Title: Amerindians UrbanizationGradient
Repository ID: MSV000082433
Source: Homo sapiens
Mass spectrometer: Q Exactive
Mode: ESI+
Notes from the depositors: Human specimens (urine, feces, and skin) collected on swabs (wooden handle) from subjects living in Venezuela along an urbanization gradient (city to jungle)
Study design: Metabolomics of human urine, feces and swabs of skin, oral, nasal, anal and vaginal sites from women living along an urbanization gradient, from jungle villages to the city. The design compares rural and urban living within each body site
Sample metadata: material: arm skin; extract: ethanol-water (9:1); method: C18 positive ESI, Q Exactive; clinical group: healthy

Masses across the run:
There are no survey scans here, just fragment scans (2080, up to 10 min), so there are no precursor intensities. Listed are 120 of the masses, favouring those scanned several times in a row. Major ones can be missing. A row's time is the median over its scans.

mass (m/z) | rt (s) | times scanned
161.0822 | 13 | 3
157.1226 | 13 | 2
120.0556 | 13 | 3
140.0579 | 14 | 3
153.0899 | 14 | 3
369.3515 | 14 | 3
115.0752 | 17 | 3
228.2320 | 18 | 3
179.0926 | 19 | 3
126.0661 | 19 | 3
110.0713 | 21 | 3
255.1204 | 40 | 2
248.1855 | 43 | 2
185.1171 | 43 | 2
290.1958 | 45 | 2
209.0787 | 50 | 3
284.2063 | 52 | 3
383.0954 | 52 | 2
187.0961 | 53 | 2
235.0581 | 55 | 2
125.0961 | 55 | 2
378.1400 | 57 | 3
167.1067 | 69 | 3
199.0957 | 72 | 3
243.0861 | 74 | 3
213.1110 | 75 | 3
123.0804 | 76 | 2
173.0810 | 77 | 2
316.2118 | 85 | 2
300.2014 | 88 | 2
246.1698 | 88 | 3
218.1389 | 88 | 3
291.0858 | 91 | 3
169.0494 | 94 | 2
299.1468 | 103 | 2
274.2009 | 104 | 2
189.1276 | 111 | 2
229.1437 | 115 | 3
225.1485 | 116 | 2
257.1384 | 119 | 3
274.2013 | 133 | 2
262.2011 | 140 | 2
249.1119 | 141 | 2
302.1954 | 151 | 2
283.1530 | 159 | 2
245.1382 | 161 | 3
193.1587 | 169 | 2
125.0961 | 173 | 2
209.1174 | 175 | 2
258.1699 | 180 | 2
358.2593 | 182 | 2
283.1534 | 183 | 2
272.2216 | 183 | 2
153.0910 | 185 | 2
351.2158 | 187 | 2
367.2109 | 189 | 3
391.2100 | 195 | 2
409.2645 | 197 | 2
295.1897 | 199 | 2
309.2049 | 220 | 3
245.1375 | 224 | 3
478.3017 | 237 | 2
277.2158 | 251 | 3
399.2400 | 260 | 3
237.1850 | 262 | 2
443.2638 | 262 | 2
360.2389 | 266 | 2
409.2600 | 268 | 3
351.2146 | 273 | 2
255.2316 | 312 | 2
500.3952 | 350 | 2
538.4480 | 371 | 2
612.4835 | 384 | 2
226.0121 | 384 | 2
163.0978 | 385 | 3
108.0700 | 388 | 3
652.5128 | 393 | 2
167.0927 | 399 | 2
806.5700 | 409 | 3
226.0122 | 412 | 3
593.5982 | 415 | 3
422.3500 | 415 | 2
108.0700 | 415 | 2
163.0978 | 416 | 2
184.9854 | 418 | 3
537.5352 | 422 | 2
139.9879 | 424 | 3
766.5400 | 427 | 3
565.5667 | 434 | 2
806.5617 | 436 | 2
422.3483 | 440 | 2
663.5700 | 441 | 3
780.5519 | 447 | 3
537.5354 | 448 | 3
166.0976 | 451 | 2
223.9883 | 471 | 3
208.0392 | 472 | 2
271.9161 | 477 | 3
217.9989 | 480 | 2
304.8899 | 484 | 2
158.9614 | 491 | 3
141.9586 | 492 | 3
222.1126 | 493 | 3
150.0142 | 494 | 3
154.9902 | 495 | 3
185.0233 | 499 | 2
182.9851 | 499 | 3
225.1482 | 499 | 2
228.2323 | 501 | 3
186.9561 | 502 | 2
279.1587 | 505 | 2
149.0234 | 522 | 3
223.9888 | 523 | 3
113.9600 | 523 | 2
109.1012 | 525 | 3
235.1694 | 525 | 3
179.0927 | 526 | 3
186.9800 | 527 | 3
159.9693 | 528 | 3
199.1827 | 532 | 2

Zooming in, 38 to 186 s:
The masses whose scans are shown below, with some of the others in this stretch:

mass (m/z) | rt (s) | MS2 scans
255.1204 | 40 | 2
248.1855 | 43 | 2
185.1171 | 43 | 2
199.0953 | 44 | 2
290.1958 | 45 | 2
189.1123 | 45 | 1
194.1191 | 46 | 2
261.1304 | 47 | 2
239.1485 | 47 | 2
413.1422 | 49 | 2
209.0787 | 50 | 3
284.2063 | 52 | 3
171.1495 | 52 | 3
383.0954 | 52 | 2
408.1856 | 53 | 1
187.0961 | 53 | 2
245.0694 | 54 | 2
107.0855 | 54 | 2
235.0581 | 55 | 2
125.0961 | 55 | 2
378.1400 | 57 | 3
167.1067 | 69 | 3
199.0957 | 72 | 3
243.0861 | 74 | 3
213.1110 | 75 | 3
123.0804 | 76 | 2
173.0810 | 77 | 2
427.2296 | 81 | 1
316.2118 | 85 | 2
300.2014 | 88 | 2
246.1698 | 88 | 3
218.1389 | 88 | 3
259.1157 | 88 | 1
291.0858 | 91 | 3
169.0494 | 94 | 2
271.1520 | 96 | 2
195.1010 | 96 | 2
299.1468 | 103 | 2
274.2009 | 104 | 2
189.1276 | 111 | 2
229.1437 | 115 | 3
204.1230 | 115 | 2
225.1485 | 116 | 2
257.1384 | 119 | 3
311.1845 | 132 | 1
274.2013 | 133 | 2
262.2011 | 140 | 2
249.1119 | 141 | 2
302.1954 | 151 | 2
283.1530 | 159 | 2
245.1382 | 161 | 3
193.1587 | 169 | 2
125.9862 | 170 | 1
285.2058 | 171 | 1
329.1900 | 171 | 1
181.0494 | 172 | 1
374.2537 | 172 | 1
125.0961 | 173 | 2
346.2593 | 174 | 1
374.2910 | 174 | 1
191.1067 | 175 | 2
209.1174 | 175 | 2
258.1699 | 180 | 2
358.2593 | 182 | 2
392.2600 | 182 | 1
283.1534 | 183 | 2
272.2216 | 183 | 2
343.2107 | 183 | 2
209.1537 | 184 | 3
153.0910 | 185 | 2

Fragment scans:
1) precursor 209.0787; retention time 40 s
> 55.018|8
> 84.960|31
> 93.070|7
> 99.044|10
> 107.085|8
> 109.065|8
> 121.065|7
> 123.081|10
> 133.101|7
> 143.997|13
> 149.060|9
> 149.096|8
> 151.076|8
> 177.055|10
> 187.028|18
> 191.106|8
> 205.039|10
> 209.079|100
The ion is C9H14NaO4+. This ion alone may not settle the call.

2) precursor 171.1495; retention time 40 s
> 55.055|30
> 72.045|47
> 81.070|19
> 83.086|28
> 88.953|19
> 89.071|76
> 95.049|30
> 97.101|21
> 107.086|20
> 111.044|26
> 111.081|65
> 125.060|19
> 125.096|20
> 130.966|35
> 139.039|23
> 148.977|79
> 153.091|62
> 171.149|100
Likely formula C9H18N2O ([M+H]+, ion C9H19N2O+). This scan alone may not settle the call. Estimated probability 0.82.
Structure candidates for C9H18N2O [M+H]+, most likely first: 3-Cyclohexyl-1,1-dimethylurea, CN(C)C(=O)NC1CCCCC1 19%; other 81%
Peak assignments: 171.149 C9H19N2O+ precursor; 111.081 C7H11O+ (loss of C2H8N2); 107.086 C8H11+; 97.101 C7H13+ (loss of C2H6N2O); 89.071 C3H9N2O+ (loss of C6H10); 83.086 C6H11+ (loss of C3H8N2O); 81.070 C6H9+ (loss of C3H10N2O); 72.045 C3H6NO+ (loss of C6H13N); 55.055 C4H7+

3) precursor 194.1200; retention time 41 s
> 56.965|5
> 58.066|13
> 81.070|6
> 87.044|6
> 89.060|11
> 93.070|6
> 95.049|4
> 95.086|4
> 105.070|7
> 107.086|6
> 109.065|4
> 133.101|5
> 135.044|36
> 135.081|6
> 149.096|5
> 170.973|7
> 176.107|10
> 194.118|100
Likely formula C11H15NO2 ([M+H]+, ion C11H16NO2+). Estimated probability 0.85.
Peak assignments: 194.118 C11H16NO2+ precursor; 176.107 C11H14NO+ (loss of H2O); 149.096 C10H13O+ (loss of CH3NO); 135.044 C8H7O2+ (loss of C3H9N); 109.065 C7H9O+ (loss of C4H7NO); 107.086 C8H11+ (loss of C3H5NO2); 105.070 C8H9+ (loss of C3H7NO2); 95.086 C7H11+ (loss of C4H5NO2); 95.049 C6H7O+ (loss of C5H9NO); 93.070 C7H9+; 87.044 C4H7O2+; 81.070 C6H9+; 58.066 C3H8N+

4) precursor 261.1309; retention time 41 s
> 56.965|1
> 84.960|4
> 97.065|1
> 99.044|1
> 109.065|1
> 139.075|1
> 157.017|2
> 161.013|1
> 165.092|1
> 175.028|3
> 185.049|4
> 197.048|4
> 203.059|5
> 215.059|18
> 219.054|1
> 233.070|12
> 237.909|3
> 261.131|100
The ion is C10H22NaO6+. This ion alone may not settle the call.

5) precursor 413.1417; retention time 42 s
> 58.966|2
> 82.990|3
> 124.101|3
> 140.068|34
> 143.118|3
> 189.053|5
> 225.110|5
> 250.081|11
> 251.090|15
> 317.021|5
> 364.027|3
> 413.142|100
The ion is C17H26NaO10+. This scan alone may not settle the call.

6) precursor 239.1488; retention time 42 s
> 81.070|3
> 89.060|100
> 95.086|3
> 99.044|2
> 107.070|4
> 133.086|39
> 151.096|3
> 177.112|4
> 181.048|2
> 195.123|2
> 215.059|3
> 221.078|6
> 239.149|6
Likely pentaethylene glycol, OCCOCCOCCOCCOCCO (C10H22O6, [M+H]+). Estimated probability 0.88. Class: Organooxygen compounds.
Structure candidates for C10H22O6 [M+H]+, most likely first: pentaethylene glycol, OCCOCCOCCOCCOCCO 88%; other 12%
Peak assignments: 239.149 C10H23O6+ precursor; 177.112 C8H17O4+ from *CCOCCOCCOCCO; 107.070 C4H11O3+ from *OCCOCCO; 89.060 C4H9O2+ from *CCOCCO

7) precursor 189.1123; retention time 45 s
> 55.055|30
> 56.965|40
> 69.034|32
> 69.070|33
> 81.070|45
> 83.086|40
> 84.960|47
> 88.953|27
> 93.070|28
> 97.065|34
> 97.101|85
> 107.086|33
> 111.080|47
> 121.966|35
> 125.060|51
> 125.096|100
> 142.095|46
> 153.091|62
Likely formula C9H16O4 ([M+H]+, ion C9H17O4+). Estimated probability 0.97.
Peak assignments: 153.091 C9H13O2+ (loss of 2 H2O); 125.060 C7H9O2+; 111.080 C7H11O+ (loss of C2H6O3); 107.086 C8H11+; 97.101 C7H13+ (loss of C2H4O4); 97.065 C6H9O+ (loss of C3H8O3); 93.070 C7H9+; 83.086 C6H11+; 81.070 C6H9+; 69.070 C5H9+; 69.034 C4H5O+; 55.055 C4H7+

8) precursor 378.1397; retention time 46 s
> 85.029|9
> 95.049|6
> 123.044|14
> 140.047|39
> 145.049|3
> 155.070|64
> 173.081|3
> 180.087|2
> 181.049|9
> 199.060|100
[M+NH4]+ of C15H20O10: Glucosyringic acid, COc1cc(C(=O)O)cc(OC)c1OC1OC(CO)C(O)C(O)C1O, or an isomer much like it. Estimated probability 0.94. Class: Tannins.
Structure candidates for C15H20O10 [M+NH4]+, most likely first: Glucosyringic acid, COc1cc(C(=O)O)cc(OC)c1OC1OC(CO)C(O)C(O)C1O 40%; Benzoic acid + 1O, 2MeO, O-Hex, COc1cc(C(=O)OC2OC(CO)C(O)C(O)C2O)cc(OC)c1O 12%; other 48%
Peak assignments: 199.060 C9H11O5+; 181.049 C9H9O4+; 155.070 C8H11O3+; 140.047 C7H8O3+•; 123.044 C7H7O2+; 95.049 C6H7O+; 85.029 C4H5O2+

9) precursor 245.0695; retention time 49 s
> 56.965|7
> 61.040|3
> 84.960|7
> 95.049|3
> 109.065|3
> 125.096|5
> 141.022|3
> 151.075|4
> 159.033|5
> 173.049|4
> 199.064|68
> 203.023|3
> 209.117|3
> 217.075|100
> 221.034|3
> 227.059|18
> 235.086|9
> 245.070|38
Likely metal adduct ion. Estimated probability 0.85.

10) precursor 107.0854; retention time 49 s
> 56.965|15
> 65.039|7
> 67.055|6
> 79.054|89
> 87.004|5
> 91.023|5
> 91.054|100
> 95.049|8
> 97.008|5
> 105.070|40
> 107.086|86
The ion is C8H11+. Estimated probability 1.00.
Structure candidates for C8H12O [M+H-H2O]+, most likely first: 2,5-dimethylcyclohexa-2,4-dien-1-ol, CC1=CC=C(C)C(O)C1 7%; 1,5-dimethylcyclohexa-2,4-dien-1-ol, CC1=CC=CC(C)(O)C1 6%; 1,4-dimethylcyclohexa-2,4-dien-1-ol, CC1=CCC(C)(O)C=C1 5%; other 82%
Peak assignments: 107.086 C8H11+ precursor; 91.054 C7H7+ (loss of CH4); 79.054 C6H7+ (loss of C2H4); 67.055 C5H7+ (loss of C3H4); 65.039 C5H5+ (loss of C3H6)

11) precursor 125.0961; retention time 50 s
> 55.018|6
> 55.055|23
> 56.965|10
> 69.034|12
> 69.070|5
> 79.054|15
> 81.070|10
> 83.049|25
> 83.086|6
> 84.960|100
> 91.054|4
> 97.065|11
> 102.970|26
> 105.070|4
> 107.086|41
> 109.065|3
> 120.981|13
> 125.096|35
Likely formula C8H12O ([M+H]+, ion C8H13O+).

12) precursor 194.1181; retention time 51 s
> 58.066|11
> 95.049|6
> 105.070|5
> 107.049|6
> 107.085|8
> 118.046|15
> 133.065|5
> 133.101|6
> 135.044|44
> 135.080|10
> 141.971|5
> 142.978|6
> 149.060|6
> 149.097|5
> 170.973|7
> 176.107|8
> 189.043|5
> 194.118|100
The ion is C11H16NO2+. Estimated probability 1.00.
Peak assignments: 194.118 C11H16NO2+ precursor; 176.107 C11H14NO+ (loss of H2O); 149.097 C10H13O+ (loss of CH3NO); 149.060 C9H9O2+ (loss of C2H7N); 135.044 C8H7O2+ (loss of C3H9N); 133.065 C9H9O+ (loss of C2H7NO); 107.085 C8H11+ (loss of C3H5NO2); 107.049 C7H7O+ (loss of C4H9NO); 105.070 C8H9+ (loss of C3H7NO2); 95.049 C6H7O+ (loss of C5H9NO); 58.066 C3H8N+

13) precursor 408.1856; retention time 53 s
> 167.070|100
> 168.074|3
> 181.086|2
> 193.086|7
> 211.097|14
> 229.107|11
Tentatively COc1cc(CC(O)CO)cc(OC)c1OC1OC(CO)C(O)C(O)C1O or a related isomer (C17H26O10, [M+NH4]+). Estimated probability 0.53.
Peak assignments: 229.107 C11H17O5+; 211.097 C11H15O4+; 193.086 C11H13O3+; 167.070 C9H11O3+

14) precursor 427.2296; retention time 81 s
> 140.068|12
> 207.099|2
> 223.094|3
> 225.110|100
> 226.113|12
Best ion formula, uncertain: C20H36NaO8+. Estimated probability 0.78.
Peak assignments: 225.110 C10H18NaO4+

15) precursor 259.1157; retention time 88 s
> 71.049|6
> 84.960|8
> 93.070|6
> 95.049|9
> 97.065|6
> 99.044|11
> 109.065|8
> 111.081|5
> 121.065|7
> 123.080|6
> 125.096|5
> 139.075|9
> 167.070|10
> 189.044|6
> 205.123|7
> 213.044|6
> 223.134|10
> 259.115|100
Fragments with one fitting formula: 121.065 C8H9O+, 109.065 C7H9O+, 97.065 C6H9O+, 95.049 C6H7O+, 93.070 C7H9+, 71.049 C4H7O+.

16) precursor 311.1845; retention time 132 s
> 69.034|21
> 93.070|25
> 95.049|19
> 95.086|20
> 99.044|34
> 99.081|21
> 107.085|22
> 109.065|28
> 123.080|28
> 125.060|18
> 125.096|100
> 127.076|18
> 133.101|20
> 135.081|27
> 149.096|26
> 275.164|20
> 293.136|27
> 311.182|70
Best ion formula, uncertain: C17H27O5+. Estimated probability 0.87.
Peak assignments: 311.182 C17H27O5+ precursor; 275.164 C17H23O3+ (loss of 2 H2O); 149.096 C10H13O+; 127.076 C7H11O2+; 125.060 C7H9O2+; 109.065 C7H9O+; 107.085 C8H11+; 99.081 C6H11O+; 99.044 C5H7O2+; 95.086 C7H11+; 95.049 C6H7O+; 93.070 C7H9+; 69.034 C4H5O+

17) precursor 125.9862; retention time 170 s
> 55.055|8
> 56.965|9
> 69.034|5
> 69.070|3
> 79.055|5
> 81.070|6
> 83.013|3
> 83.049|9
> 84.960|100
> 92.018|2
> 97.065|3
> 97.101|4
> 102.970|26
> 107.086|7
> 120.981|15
No annotation.

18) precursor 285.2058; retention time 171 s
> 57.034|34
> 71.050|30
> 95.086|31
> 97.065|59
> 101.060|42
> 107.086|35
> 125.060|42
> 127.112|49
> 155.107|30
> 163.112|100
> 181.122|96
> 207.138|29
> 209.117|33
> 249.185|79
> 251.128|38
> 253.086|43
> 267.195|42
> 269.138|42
Losses from the precursor: H2O to 267.195, 2 H2O to 249.185. Fragments with one fitting formula: 155.107 C9H15O2+, 127.112 C8H15O+, 125.060 C7H9O2+, 107.086 C8H11+, 101.060 C5H9O2+, 97.065 C6H9O+, 95.086 C7H11+, 71.050 C4H7O+, 57.034 C3H5O+.

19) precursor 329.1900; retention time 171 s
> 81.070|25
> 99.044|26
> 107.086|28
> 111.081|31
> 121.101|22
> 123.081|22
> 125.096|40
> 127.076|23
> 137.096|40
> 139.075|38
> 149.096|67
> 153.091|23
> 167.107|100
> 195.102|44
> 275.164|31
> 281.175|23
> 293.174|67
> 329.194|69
Fragments with one fitting formula: 149.096 C10H13O+, 137.096 C9H13O+, 127.076 C7H11O2+, 111.081 C7H11O+, 107.086 C8H11+, 99.044 C5H7O2+, 81.070 C6H9+.

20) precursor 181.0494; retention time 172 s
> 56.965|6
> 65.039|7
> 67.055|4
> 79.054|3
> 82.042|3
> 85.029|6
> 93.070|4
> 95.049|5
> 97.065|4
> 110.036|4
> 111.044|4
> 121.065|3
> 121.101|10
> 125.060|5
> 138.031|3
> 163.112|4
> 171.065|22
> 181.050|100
Tentatively Syringic acid, COc1cc(C(=O)O)cc(OC)c1O (C9H10O5, [M+H-H2O]+). Estimated probability 0.56.
Structure candidates for C9H10O5 [M+H-H2O]+, most likely first: Syringic acid, COc1cc(C(=O)O)cc(OC)c1O 56%; 3-Hydroxy-4,5-dimethoxybenzoic acid, COc1cc(C(=O)O)cc(O)c1OC 5%; other 39%
Peak assignments: 181.050 C9H9O4+ precursor; 138.031 C7H6O3+•; 125.060 C7H9O2+ (loss of C2O2); 111.044 C6H7O2+ (loss of C3H2O2); 110.036 C6H6O2+•; 97.065 C6H9O+ (loss of C3O3); 95.049 C6H7O+ (loss of C3H2O3); 93.070 C7H9+ (loss of C2O4); 85.029 C4H5O2+ (loss of C5H4O2); 79.054 C6H7+; 67.055 C5H7+; 65.039 C5H5+

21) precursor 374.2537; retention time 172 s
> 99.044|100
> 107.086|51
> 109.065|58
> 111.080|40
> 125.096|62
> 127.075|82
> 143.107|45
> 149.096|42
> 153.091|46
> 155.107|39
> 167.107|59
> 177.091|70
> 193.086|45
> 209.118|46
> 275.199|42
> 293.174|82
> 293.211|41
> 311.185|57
The ion is C19H36NO6+. Estimated probability 0.95. Class: Fatty Acyls. This scan alone may not settle the call.
Peak assignments: 311.185 C17H27O5+; 293.211 C18H29O3+; 293.174 C17H25O4+; 193.086 C11H13O3+; 177.091 C11H13O2+; 167.107 C10H15O2+; 155.107 C9H15O2+; 153.091 C9H13O2+; 149.096 C10H13O+; 143.107 C8H15O2+; 127.075 C7H11O2+; 111.080 C7H11O+; 109.065 C7H9O+; 107.086 C8H11+; 99.044 C5H7O2+

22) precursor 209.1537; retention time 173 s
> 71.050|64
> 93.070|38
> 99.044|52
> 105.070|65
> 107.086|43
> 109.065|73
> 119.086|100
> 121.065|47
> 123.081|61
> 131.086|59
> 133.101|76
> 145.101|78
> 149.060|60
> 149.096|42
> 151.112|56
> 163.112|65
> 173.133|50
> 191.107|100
Likely formula C13H20O2 ([M+H]+, ion C13H21O2+). Estimated probability 0.75.
Structure candidates for C13H20O2 [M+H]+, most likely first: CC(=O)C=CC12OC1(C)CCCC2(C)C 4%; CC(=O)C=CC1C(C)=CC(O)CC1(C)C 4%; CC(=O)C=CC1C(C)=CCC(O)C1(C)C 4%; other 88%
Peak assignments: 173.133 C13H17+ (loss of 2 H2O); 163.112 C11H15O+ (loss of C2H6O); 151.112 C10H15O+ (loss of C3H6O); 149.096 C10H13O+ (loss of C3H8O); 145.101 C11H13+; 131.086 C10H11+; 121.065 C8H9O+ (loss of C5H12O); 119.086 C9H11+ (loss of C4H10O2); 109.065 C7H9O+; 107.086 C8H11+; 105.070 C8H9+; 99.044 C5H7O2+; 93.070 C7H9+; 71.050 C4H7O+

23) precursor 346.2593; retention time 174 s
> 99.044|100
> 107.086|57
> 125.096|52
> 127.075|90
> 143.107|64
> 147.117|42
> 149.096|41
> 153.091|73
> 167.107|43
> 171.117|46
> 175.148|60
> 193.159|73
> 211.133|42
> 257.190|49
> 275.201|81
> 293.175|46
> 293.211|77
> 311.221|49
Likely formula C18H32O5 ([M+NH4]+, ion C18H36NO5+). Estimated probability 0.88.
Peak assignments: 311.221 C18H31O4+ (loss of H2O + NH3); 293.211 C18H29O3+ (loss of 2 H2O + NH3); 275.201 C18H27O2+; 257.190 C18H25O+; 175.148 C13H19+; 171.117 C13H15+; 167.107 C10H15O2+; 153.091 C9H13O2+; 149.096 C10H13O+; 147.117 C11H15+; 143.107 C8H15O2+; 127.075 C7H11O2+; 107.086 C8H11+; 99.044 C5H7O2+

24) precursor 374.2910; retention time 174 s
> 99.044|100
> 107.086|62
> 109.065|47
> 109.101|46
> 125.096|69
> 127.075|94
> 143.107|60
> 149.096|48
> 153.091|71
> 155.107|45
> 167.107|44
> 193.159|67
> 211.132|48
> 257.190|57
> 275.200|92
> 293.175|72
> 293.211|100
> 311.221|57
Best ion formula, uncertain: C20H40NO5+. This spectrum alone may not be enough to confirm it. Estimated probability 0.53.
Peak assignments: 311.221 C18H31O4+; 293.211 C18H29O3+; 275.200 C18H27O2+; 257.190 C18H25O+; 193.159 C13H21O+; 167.107 C10H15O2+; 155.107 C9H15O2+; 153.091 C9H13O2+; 149.096 C10H13O+; 143.107 C8H15O2+; 127.075 C7H11O2+; 109.101 C8H13+; 109.065 C7H9O+; 107.086 C8H11+; 99.044 C5H7O2+

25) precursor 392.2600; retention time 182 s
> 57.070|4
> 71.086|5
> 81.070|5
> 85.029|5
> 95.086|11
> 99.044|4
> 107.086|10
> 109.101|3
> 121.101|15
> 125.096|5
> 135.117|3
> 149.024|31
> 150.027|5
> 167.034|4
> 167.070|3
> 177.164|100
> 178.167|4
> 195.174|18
Fragments with one fitting formula: 107.086 C8H11+, 95.086 C7H11+, 81.070 C6H9+, 71.086 C5H11+.

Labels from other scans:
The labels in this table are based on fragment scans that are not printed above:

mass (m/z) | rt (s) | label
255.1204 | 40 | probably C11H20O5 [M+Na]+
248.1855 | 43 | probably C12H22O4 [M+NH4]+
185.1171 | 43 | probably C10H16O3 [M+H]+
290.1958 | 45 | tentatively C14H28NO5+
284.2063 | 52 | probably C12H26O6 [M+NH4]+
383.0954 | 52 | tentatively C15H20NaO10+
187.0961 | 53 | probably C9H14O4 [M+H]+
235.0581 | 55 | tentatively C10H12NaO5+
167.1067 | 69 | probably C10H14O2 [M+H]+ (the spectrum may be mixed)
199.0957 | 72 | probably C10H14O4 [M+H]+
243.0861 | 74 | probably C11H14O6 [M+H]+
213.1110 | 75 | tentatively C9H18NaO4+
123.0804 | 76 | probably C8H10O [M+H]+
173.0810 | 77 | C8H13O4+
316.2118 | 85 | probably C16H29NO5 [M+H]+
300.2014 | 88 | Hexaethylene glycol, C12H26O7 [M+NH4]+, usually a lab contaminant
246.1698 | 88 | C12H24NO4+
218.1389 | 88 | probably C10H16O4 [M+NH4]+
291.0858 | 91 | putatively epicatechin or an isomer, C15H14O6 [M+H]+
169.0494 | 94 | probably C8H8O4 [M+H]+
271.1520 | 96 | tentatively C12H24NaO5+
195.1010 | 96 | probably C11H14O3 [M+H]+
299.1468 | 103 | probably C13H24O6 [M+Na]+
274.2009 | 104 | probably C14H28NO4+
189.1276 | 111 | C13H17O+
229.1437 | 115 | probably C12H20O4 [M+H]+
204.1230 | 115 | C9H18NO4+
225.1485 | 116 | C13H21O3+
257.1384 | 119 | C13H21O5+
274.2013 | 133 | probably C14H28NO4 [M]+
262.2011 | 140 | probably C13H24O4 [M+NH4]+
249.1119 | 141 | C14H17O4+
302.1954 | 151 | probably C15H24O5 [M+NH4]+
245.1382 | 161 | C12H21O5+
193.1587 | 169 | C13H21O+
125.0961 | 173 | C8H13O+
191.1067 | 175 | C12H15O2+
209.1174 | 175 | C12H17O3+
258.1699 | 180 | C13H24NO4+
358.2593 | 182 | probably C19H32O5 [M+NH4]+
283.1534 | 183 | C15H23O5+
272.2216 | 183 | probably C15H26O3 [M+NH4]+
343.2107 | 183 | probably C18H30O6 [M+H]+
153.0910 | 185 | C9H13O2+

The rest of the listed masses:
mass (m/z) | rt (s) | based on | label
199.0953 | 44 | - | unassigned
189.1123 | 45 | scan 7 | probably C9H16O4 [M+H]+
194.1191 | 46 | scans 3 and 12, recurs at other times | probably C11H15NO2 [M+H]+ (perhaps background, or a peak's tail)
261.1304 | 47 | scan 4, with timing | probably [M+Na]+ of the molecule that gives 239.1485 (likely pentaethylene glycol), usually a lab contaminant
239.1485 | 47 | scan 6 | likely pentaethylene glycol, C10H22O6 [M+H]+, usually a lab contaminant
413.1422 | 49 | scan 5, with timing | probably [M+Na]+ of the molecule that gives 408.1856 (tentatively COc1cc(CC(O)CO)cc(OC)c1OC1OC(CO)C(O)C(O)C1O or an isomer)
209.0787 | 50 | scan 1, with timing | probably [M+Na]+ of the molecule that gives 187.0961 (C9H14O4)
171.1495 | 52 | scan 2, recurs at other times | probably C9H18N2O [M+H]+ (perhaps background, or a peak's tail)
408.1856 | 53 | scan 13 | tentatively COc1cc(CC(O)CO)cc(OC)c1OC1OC(CO)C(O)C(O)C1O or an isomer, C17H26O10 [M+NH4]+
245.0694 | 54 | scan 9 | probably a metal adduct ion
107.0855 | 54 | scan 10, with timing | probably [M+H-H2O]+ of the molecule that gives 125.0961 (C8H12O)
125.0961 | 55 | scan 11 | probably C8H12O [M+H]+
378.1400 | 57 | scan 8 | Glucosyringic acid or an isomer, C15H20O10 [M+NH4]+
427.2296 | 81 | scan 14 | tentatively C20H36NaO8+
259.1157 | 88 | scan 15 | unassigned
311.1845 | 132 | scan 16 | tentatively C17H27O5+
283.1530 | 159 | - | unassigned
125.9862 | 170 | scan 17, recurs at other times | unassigned (perhaps background, or a peak's tail)
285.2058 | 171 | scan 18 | unassigned
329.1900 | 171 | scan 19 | unassigned
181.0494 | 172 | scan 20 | tentatively Syringic acid, C9H10O5 [M+H-H2O]+
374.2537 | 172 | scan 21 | probably C19H36NO6+
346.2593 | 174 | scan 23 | probably C18H32O5 [M+NH4]+
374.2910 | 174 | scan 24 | tentatively C20H40NO5+
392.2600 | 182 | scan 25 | unassigned
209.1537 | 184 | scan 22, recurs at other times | probably C13H20O2 [M+H]+ (perhaps background, or a peak's tail)

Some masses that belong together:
- At 47 s, 2 masses probably come from one molecule, likely pentaethylene glycol (C10H22O6), usually a lab contaminant: 239.1485 [M+H]+ and 261.1304 [M+Na]+.
- At 53 s, 2 masses probably come from one molecule, tentatively COc1cc(CC(O)CO)cc(OC)c1OC1OC(CO)C(O)C(O)C1O or an isomer (C17H26O10): 408.1856 [M+NH4]+ and 413.1422 [M+Na]+.
- At 53 s, 2 masses probably come from one molecule, C9H14O4: 187.0961 [M+H]+ and 209.0787 [M+Na]+.
- At 55 s, 2 masses probably come from one molecule, C8H12O: 125.0961 [M+H]+ and 107.0855 [M+H-H2O]+.